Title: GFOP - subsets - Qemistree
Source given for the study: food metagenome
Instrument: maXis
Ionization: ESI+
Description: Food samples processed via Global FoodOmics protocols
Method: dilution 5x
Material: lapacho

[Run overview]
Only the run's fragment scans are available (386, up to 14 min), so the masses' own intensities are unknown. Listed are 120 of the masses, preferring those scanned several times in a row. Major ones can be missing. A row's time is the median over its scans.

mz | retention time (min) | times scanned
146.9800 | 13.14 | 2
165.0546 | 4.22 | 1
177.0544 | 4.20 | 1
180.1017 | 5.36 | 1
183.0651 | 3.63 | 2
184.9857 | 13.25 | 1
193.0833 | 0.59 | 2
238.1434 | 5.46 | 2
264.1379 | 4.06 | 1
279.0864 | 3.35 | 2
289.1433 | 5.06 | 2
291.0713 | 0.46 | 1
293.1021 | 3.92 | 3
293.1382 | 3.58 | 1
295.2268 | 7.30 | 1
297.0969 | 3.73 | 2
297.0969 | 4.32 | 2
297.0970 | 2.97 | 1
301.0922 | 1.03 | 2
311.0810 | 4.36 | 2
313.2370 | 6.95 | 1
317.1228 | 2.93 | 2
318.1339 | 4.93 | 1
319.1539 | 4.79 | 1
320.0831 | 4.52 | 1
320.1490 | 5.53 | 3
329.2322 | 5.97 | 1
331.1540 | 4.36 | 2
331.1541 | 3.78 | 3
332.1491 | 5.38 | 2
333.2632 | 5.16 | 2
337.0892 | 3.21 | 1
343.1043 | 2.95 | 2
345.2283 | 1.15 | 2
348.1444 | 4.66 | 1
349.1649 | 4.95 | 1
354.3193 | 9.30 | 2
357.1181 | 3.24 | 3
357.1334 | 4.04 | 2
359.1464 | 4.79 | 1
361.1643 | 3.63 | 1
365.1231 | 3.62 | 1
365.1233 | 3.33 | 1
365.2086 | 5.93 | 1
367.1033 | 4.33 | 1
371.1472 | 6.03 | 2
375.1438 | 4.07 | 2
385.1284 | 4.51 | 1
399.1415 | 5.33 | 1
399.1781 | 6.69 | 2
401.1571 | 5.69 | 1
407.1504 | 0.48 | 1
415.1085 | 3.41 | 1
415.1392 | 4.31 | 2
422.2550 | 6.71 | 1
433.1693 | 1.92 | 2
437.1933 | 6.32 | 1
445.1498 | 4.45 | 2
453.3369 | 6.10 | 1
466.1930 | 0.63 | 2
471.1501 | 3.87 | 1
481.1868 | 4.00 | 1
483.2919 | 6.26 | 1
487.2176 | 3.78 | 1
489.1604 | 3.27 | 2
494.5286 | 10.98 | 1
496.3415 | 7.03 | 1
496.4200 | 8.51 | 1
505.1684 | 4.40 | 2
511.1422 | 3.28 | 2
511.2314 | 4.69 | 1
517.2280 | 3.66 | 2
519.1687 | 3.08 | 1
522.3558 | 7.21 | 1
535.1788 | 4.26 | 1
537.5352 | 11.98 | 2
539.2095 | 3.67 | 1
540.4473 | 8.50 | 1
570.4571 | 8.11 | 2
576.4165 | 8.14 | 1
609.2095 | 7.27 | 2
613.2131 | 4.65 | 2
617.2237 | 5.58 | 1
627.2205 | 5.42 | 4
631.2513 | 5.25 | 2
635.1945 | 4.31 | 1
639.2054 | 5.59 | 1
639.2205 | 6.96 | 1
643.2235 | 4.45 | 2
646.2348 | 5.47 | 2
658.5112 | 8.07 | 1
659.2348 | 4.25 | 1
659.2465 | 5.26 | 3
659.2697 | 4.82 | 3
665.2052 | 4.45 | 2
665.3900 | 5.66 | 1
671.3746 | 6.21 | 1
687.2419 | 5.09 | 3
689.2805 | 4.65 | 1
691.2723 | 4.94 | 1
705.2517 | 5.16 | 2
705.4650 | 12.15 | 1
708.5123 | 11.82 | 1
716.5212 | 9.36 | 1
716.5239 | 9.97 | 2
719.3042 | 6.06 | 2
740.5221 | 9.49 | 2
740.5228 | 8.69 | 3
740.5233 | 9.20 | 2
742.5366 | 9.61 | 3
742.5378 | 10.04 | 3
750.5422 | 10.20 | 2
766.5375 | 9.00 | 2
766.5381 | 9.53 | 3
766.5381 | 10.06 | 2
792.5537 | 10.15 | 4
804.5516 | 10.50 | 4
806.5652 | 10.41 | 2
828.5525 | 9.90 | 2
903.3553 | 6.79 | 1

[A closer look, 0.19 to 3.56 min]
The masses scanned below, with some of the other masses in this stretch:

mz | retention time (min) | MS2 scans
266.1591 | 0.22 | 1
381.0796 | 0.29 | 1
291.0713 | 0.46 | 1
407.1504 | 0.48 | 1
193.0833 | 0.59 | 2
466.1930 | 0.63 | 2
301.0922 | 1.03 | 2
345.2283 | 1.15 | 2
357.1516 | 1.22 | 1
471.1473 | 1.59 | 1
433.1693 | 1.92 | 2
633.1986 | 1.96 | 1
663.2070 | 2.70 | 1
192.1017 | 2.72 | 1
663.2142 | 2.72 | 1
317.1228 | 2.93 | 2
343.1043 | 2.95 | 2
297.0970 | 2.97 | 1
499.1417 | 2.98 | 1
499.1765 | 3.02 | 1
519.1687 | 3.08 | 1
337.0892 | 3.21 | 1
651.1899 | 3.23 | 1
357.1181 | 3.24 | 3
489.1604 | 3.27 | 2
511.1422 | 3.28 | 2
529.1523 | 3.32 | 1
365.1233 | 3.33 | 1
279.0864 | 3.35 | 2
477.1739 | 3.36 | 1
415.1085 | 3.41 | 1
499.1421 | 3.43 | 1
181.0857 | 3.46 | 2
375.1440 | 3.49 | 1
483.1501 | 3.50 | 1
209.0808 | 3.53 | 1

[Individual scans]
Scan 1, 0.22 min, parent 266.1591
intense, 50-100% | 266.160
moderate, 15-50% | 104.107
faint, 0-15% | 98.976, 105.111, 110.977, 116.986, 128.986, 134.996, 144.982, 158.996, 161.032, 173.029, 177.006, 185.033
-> [M]+ of C11H24NO6; a weak lead is C[N+](C)(C)CCOC1OC(CO)C(O)C(O)C1O or something close to it.
Peak assignments: 104.107 C5H14NO+; 266.160 precursor
Possible structures (probability): C[N+](C)(C)CCOC1OC(CO)C(O)C(O)C1O as [M]+, p=39%; 5-aminopentyl beta-mannopyranoside, NCCCCCOC1OC(CO)C(O)C(O)C1O as [M+H]+, p=6%; not listed, p=55%

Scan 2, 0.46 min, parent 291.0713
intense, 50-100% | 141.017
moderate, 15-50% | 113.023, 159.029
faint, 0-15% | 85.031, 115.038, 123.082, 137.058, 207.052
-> Tentative formulas, best first: C12H11N4O5+ 0.13. Precursor loses C5H8O4 to 159.029. By mass alone: 115.038 C5H7O3+, 113.023 C5H5O3+.

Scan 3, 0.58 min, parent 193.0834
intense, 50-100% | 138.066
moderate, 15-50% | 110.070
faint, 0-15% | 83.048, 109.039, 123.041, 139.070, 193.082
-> Ion formula probably C7H9N6O+. Another ion of the same compound would help confirm this.
Peak assignments: 138.066 C6H8N3O+ (CHN3 lost); 193.082 precursor

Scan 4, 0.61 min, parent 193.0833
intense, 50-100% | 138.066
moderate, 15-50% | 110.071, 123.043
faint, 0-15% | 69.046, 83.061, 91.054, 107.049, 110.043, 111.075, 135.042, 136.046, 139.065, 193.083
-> Ion formula probably C7H9N6O+. Another ion of the same compound would help confirm this.
Peak assignments: 83.061 C4H7N2+; 110.071 C5H8N3+ (C2HN3O lost); 123.043 C5H5N3O+•; 138.066 C6H8N3O+ (CHN3 lost); 193.083 precursor

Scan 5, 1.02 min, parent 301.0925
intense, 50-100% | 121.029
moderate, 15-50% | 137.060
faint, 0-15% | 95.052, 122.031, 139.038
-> Precursor loses C6H12O6 to 121.029. By mass alone: 137.060 C8H9O2+.

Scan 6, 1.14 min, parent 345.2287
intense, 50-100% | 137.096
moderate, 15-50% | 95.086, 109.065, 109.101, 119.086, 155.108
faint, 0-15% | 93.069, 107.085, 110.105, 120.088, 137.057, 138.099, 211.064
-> Tentative formulas, best first: C19H29N4O2+ 0.40. By mass alone: 137.096 C9H13O+, 119.086 C9H11+, 109.101 C8H13+, 109.065 C7H9O+, 107.085 C8H11+.

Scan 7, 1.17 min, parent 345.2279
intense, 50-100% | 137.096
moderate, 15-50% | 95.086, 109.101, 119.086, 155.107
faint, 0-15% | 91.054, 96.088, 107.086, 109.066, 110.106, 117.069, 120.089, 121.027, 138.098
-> Tentative formulas, best first: C19H29N4O2+ 0.50; C18H33O6+ 0.35. By mass alone: 155.107 C9H15O2+, 119.086 C9H11+, 109.101 C8H13+, 107.086 C8H11+, 95.086 C7H11+.

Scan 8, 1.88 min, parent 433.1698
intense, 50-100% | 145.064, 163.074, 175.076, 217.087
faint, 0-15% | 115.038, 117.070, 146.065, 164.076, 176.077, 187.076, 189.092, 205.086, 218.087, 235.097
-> Composition C19H29O11+; not identified further.
Peak assignments: 115.038 C5H7O3+; 117.070 C9H9+; 145.064 C10H9O+; 175.076 C11H11O2+; 187.076 C12H11O2+; 189.092 C12H13O2+; 205.086 C12H13O3+; 217.087 C13H13O3+; 235.097 C13H15O4+

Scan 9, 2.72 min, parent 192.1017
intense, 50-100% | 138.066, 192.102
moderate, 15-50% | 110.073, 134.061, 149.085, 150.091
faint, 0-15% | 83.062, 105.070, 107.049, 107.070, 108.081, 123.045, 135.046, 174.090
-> Ion formula probably C11H14NO2+. This spectrum alone may not be enough to confirm it.

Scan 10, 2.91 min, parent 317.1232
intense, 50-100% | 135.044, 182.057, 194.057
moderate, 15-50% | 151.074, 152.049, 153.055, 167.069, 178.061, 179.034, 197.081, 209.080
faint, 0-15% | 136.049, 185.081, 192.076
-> C14H21O8+; most likely C14H20O8 as [M+H]+. No structure assigned.
Peak assignments: 135.044 C8H7O2+; 153.055 C8H9O3+; 182.057 C9H10O4+•; 185.081 C9H13O4+; 194.057 C10H10O4+•; 197.081 C10H13O4+; 209.080 C11H13O4+

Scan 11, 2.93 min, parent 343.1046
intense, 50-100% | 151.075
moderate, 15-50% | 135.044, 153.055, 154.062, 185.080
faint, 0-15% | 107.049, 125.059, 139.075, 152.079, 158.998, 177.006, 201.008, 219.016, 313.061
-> By mass alone: 153.055 C8H9O3+, 107.049 C7H7O+.

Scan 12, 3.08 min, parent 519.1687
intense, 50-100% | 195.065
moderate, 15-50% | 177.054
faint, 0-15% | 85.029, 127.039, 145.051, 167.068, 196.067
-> [M+H]+ of C22H30O14. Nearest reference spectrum 6'-O-beta-D-Glucosylgentiopicroside, C=CC1C2=CCOC(=O)C2=COC1OC1OC(COC2OC(CO)C(O)C(O)C2O)C(O)C(O)C1O; the fit is partial, so an isomer is as likely.
Peak assignments: 85.029 C4H5O2+; 127.039 C6H7O3+; 177.054 C10H9O3+; 195.065 C10H11O4+

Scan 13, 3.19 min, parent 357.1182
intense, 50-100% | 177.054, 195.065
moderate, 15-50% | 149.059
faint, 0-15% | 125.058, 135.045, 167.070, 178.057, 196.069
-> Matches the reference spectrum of Gentiopicroside. Formula C16H20O9, ion [M+H]+, structure C=CC1C2=CCOC(=O)C2=COC1OC1OC(CO)C(O)C(O)C1O. Stereochemistry is not determined. Compound class: Organooxygen compounds.
Peak assignments: 149.059 C9H9O2+; 177.054 C10H9O3+; 195.065 C10H11O4+

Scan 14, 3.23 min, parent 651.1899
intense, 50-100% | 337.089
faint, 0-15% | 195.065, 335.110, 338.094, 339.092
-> Ion formula probably C28H36NaO16+.
Peak assignments: 195.065 C10H11O4+; 337.089 C14H18NaO8+

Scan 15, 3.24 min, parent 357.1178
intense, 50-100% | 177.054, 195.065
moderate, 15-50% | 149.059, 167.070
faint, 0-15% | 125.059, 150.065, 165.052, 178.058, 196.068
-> Tentative: Gentiopicroside (C16H20O9, [M+H]+), C1=C2C(=COC(OC3OC(CO)C(O)C(O)C3O)C2C=C)C(=O)OC1, or a close isomer.
Peak assignments: 149.059 C9H9O2+; 177.054 C10H9O3+; 195.065 C10H11O4+

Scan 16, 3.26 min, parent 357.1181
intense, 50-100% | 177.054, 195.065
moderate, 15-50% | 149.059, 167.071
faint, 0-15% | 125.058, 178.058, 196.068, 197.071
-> C16H20O9, seen as [M+H]+. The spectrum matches Gentiopicroside, C=CC1C2=CCOC(=O)C2=COC1OC1OC(CO)C(O)C(O)C1O (MSI level 2). No standard was run, so an isomer is possible.
Peak assignments: 149.059 C9H9O2+; 177.054 C10H9O3+; 195.065 C10H11O4+

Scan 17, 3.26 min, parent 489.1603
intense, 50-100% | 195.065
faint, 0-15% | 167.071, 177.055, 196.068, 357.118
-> Composition C21H29O13+; not identified further.
Peak assignments: 177.055 C10H9O3+; 195.065 C10H11O4+

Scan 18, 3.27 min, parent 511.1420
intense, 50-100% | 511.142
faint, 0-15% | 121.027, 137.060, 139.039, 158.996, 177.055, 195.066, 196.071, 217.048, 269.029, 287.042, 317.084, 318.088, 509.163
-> C21H28NaO13+; most likely C21H28O13 as [M+Na]+. No structure assigned.
Peak assignments: 121.027 C5H6NaO2+; 137.060 C8H9O2+; 139.039 C7H7O3+; 177.055 C10H9O3+; 195.066 C10H11O4+; 217.048 C10H10NaO4+; 269.029 C11H9O8+; 317.084 C11H18NaO9+; 511.142 precursor

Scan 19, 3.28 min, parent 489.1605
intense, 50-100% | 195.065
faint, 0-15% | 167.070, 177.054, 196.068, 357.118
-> Comes out with scan 18, and together they fit one molecule, C21H28O13, as [M+Na]+ there and [M+H]+ here. The ion is then C21H29O13+.
Peak assignments: 177.054 C10H9O3+; 195.065 C10H11O4+

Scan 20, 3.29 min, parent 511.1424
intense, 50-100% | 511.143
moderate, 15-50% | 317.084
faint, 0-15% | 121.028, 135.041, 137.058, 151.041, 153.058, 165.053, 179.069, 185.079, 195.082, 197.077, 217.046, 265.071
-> Composition C21H28NaO13+; not identified further. A better scan would help confirm this.

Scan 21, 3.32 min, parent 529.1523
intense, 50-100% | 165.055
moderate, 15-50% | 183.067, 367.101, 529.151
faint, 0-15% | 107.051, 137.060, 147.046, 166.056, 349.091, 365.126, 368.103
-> Ion formula probably C21H30NaO14+.
Peak assignments: 137.060 C8H9O2+; 165.055 C9H9O3+; 349.091 C15H18NaO8+; 529.151 precursor

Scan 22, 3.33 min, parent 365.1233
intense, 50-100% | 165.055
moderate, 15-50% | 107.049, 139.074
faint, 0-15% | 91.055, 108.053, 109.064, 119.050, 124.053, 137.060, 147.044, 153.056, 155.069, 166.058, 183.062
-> Ion formula probably C18H21O8+.
Peak assignments: 107.049 C7H7O+; 109.064 C7H9O+; 119.050 C8H7O+; 137.060 C8H9O2+; 139.074 C8H11O2+; 147.044 C9H7O2+; 165.055 C9H9O3+

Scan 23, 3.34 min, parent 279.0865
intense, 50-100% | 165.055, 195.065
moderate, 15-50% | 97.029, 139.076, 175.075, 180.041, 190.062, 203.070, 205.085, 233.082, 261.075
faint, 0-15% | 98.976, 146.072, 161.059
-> C14H15O6+; most likely C14H14O6 as [M+H]+. No structure assigned.
Peak assignments: 97.029 C5H5O2+; 139.076 C8H11O2+; 161.059 C10H9O2+; 165.055 C9H9O3+; 175.075 C11H11O2+; 180.041 C9H8O4+•; 190.062 C11H10O3+•; 195.065 C10H11O4+ (C4H4O2 lost); 203.070 C12H11O3+ (C2H4O3 lost); 205.085 C12H13O3+ (C2H2O3 lost); 261.075 C14H13O5+ (H2O lost)

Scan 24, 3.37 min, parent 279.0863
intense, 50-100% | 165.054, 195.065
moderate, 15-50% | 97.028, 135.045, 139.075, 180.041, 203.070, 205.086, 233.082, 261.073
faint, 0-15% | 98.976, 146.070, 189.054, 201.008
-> C14H15O6+; most likely C14H14O6 as [M+H]+. No structure assigned.
Peak assignments: 97.028 C5H5O2+; 135.045 C8H7O2+; 139.075 C8H11O2+; 165.054 C9H9O3+; 180.041 C9H8O4+•; 189.054 C11H9O3+ (C3H6O3 lost); 195.065 C10H11O4+ (C4H4O2 lost); 203.070 C12H11O3+ (C2H4O3 lost); 205.086 C12H13O3+ (C2H2O3 lost)

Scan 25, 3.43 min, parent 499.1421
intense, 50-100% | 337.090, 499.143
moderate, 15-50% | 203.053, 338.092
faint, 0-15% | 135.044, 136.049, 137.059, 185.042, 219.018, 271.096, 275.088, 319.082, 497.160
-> C20H28NaO13+; most likely C20H28O13 as [M+Na]+. No structure assigned. Class: Organooxygen compounds.
Peak assignments: 135.044 C8H7O2+; 137.059 C8H9O2+; 185.042 C6H10NaO5+; 203.053 C6H12NaO6+; 271.096 C16H15O4+; 337.090 C14H18NaO8+; 499.143 precursor
Possible structures for C20H28O13 [M+Na]+ (probability): COc1ccc(C(=O)OCC2OC(OC3(CO)OC(CO)C(O)C3O)C(O)C(O)C2O)cc1 (in silico), p=16%; COc1ccc(C(=O)OC2C(O)C(CO)OC2(CO)OC2OC(CO)C(O)C(O)C2O)cc1, p=4%; not listed, p=80%

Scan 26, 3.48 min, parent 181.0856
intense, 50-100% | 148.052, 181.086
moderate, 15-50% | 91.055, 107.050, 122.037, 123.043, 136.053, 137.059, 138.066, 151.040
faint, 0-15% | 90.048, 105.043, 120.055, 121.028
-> Composition C10H13O3+; not identified further.
Peak assignments: 91.055 C7H7+ (C3H6O3 lost); 107.050 C7H7O+ (C3H6O2 lost); 121.028 C7H5O2+ (C3H8O lost); 122.037 C7H6O2+•; 136.053 C8H8O2+•; 137.059 C8H9O2+ (C2H4O lost); 148.052 C9H8O2+•; 151.040 C8H7O3+ (C2H6 lost); 181.086 precursor
Possible structures for C10H14O4 [M+H-H2O]+ (probability): 3,4,5-Trimethoxybenzyl alcohol, COc1cc(CO)cc(OC)c1OC, p=16%; not listed, p=84%

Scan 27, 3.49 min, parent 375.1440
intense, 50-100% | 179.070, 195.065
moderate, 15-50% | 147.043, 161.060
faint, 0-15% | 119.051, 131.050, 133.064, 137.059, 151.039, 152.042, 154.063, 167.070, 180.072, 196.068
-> Composition C20H23O7+; not identified further.
Peak assignments: 131.050 C9H7O+; 133.064 C9H9O+; 147.043 C9H7O2+; 151.039 C8H7O3+; 161.060 C10H9O2+; 167.070 C9H11O3+; 179.070 C10H11O3+; 195.065 C10H11O4+

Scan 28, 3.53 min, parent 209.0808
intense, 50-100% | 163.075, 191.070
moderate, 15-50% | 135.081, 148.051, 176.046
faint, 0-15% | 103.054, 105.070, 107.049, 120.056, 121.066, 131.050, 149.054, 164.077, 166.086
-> C11H13O4+; most likely C11H12O4 as [M+H]+. No structure assigned. Class: Benzopyrans.
Peak assignments: 103.054 C8H7+; 105.070 C8H9+; 107.049 C7H7O+; 131.050 C9H7O+ (C2H6O3 lost); 135.081 C9H11O+ (C2H2O3 lost); 148.051 C9H8O2+•; 163.075 C10H11O2+ (CH2O2 lost); 176.046 C10H8O3+•; 191.070 C11H11O3+ (H2O lost)
Possible structures for C11H12O4 [M+H]+ (probability): 6-Methoxymellein, COc1cc(O)c2c(c1)CC(C)OC2=O, p=6%; 8-hydroxy-6-methoxy-5-methyl-3,4-dihydroisochromen-1-one, COc1cc(O)c2c(c1C)CCOC2=O, p=4%; not listed, p=90%

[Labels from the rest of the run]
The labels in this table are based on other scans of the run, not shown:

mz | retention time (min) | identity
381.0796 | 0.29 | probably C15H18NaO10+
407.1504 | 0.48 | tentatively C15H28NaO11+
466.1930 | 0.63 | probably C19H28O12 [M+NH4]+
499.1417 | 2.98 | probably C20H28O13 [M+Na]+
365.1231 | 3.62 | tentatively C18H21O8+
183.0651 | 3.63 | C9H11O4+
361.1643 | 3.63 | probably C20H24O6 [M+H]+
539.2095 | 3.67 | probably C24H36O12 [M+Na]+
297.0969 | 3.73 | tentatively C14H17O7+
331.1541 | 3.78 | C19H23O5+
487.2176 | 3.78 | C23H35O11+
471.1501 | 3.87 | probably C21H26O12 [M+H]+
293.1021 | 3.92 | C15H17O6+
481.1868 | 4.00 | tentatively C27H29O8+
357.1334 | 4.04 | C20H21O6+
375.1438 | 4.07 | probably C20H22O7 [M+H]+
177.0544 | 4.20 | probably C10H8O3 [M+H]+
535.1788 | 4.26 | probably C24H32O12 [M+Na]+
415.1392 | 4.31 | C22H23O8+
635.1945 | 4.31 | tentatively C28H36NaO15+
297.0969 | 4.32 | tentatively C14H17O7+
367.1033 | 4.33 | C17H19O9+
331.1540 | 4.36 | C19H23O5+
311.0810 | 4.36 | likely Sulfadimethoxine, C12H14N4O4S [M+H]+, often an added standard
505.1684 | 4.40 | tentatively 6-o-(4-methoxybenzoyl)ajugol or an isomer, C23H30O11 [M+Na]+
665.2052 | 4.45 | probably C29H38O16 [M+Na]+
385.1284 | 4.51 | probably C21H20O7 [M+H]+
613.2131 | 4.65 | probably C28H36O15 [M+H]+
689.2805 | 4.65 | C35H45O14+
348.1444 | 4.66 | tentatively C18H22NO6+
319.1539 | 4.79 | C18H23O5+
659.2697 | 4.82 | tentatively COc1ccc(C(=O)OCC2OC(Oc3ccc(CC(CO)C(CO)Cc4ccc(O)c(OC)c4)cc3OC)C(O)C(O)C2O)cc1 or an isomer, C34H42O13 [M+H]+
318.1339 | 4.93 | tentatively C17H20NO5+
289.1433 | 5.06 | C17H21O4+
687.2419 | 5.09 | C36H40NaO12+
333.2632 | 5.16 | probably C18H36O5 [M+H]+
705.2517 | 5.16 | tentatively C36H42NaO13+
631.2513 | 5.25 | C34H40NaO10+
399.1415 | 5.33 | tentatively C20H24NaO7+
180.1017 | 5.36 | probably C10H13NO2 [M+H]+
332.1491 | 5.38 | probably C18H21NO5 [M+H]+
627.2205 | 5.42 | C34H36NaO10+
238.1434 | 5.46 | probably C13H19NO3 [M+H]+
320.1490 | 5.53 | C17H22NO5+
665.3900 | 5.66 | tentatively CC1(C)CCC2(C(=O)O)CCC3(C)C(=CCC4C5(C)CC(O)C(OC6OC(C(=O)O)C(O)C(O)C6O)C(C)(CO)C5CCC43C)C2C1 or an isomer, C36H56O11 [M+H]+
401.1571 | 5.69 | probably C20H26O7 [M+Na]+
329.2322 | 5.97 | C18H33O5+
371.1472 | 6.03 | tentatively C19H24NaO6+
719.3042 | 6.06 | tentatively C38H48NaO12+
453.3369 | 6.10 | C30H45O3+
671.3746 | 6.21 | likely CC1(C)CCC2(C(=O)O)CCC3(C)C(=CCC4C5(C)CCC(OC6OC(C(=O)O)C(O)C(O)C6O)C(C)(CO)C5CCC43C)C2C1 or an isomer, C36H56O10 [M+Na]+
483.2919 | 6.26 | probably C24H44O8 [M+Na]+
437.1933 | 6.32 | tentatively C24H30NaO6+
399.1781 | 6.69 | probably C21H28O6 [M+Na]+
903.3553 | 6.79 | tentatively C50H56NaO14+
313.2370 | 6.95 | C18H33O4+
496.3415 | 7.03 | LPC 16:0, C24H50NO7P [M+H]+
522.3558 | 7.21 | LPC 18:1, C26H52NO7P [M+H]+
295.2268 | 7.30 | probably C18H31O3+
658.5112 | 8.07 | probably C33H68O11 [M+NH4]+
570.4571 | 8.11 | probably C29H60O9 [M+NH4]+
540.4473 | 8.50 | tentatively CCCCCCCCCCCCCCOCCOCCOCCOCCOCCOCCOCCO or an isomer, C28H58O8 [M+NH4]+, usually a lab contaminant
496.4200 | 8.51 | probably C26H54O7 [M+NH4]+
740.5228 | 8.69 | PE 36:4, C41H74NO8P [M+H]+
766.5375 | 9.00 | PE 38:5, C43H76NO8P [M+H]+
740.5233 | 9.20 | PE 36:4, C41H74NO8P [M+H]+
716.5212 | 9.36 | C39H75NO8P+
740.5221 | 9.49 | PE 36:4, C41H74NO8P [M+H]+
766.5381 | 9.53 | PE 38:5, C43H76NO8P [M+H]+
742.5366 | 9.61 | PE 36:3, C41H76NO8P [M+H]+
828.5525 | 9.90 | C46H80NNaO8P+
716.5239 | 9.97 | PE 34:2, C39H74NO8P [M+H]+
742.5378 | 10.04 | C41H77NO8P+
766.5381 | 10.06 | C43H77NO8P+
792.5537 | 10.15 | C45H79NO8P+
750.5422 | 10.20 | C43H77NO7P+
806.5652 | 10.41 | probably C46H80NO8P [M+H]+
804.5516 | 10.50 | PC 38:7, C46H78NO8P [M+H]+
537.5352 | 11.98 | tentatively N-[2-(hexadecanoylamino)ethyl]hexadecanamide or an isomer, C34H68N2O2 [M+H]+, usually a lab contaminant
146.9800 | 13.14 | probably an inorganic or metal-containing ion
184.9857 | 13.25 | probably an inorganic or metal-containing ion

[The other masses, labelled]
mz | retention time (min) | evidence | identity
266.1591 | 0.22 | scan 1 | tentatively C[N+](C)(C)CCOC1OC(CO)C(O)C(O)C1O or an isomer, C11H24NO6 [M]+
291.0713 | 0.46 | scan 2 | unknown
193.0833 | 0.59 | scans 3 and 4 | tentatively C7H9N6O+
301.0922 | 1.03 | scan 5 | unknown
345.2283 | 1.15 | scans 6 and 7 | unknown
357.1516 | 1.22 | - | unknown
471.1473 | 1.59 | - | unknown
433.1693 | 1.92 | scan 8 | C19H29O11+
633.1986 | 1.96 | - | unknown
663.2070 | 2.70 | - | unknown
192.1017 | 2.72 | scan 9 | tentatively C11H14NO2+
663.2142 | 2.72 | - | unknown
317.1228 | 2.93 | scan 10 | probably C14H20O8 [M+H]+
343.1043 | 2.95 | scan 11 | unknown
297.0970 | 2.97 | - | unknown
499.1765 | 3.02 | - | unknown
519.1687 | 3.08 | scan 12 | tentatively 6'-O-beta-D-Glucosylgentiopicroside or an isomer, C22H30O14 [M+H]+
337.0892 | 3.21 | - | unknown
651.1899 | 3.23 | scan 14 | tentatively C28H36NaO16+
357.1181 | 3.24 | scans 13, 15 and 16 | putatively Gentiopicroside or an isomer, C16H20O9 [M+H]+
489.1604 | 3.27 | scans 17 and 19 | C21H29O13+
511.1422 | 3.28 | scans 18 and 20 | probably C21H28O13 [M+Na]+
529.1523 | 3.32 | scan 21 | tentatively C21H30NaO14+
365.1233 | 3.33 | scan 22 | tentatively C18H21O8+
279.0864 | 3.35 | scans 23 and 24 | probably C14H14O6 [M+H]+
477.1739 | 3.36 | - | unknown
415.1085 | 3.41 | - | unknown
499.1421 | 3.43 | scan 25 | probably C20H28O13 [M+Na]+
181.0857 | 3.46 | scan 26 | C10H13O3+
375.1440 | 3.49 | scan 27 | C20H23O7+
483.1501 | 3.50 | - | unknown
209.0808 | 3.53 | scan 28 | probably C11H12O4 [M+H]+
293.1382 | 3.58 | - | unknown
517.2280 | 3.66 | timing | probably [M+H]+ of the molecule that gives 539.2095 (C24H36O12)
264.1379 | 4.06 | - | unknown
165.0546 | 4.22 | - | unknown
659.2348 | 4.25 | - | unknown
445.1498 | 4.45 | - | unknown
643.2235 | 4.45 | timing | probably [M+H]+ of the molecule that gives 665.2052 (C29H38O16)
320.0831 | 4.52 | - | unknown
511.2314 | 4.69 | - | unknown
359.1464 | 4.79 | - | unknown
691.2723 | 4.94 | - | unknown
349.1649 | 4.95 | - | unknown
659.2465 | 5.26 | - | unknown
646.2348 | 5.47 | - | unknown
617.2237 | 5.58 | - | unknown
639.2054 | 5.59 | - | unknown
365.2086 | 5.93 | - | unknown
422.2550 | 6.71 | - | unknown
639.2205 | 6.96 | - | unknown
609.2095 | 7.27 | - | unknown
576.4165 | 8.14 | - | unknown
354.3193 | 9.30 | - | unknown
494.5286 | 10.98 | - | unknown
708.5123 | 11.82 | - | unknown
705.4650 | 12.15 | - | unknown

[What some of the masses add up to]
- At 3.67 min, 2 masses probably come from one molecule, C24H36O12: 539.2095 [M+Na]+ and 517.2280 [M+H]+.
- At 4.45 min, 2 masses probably come from one molecule, C29H38O16: 665.2052 [M+Na]+ and 643.2235 [M+H]+.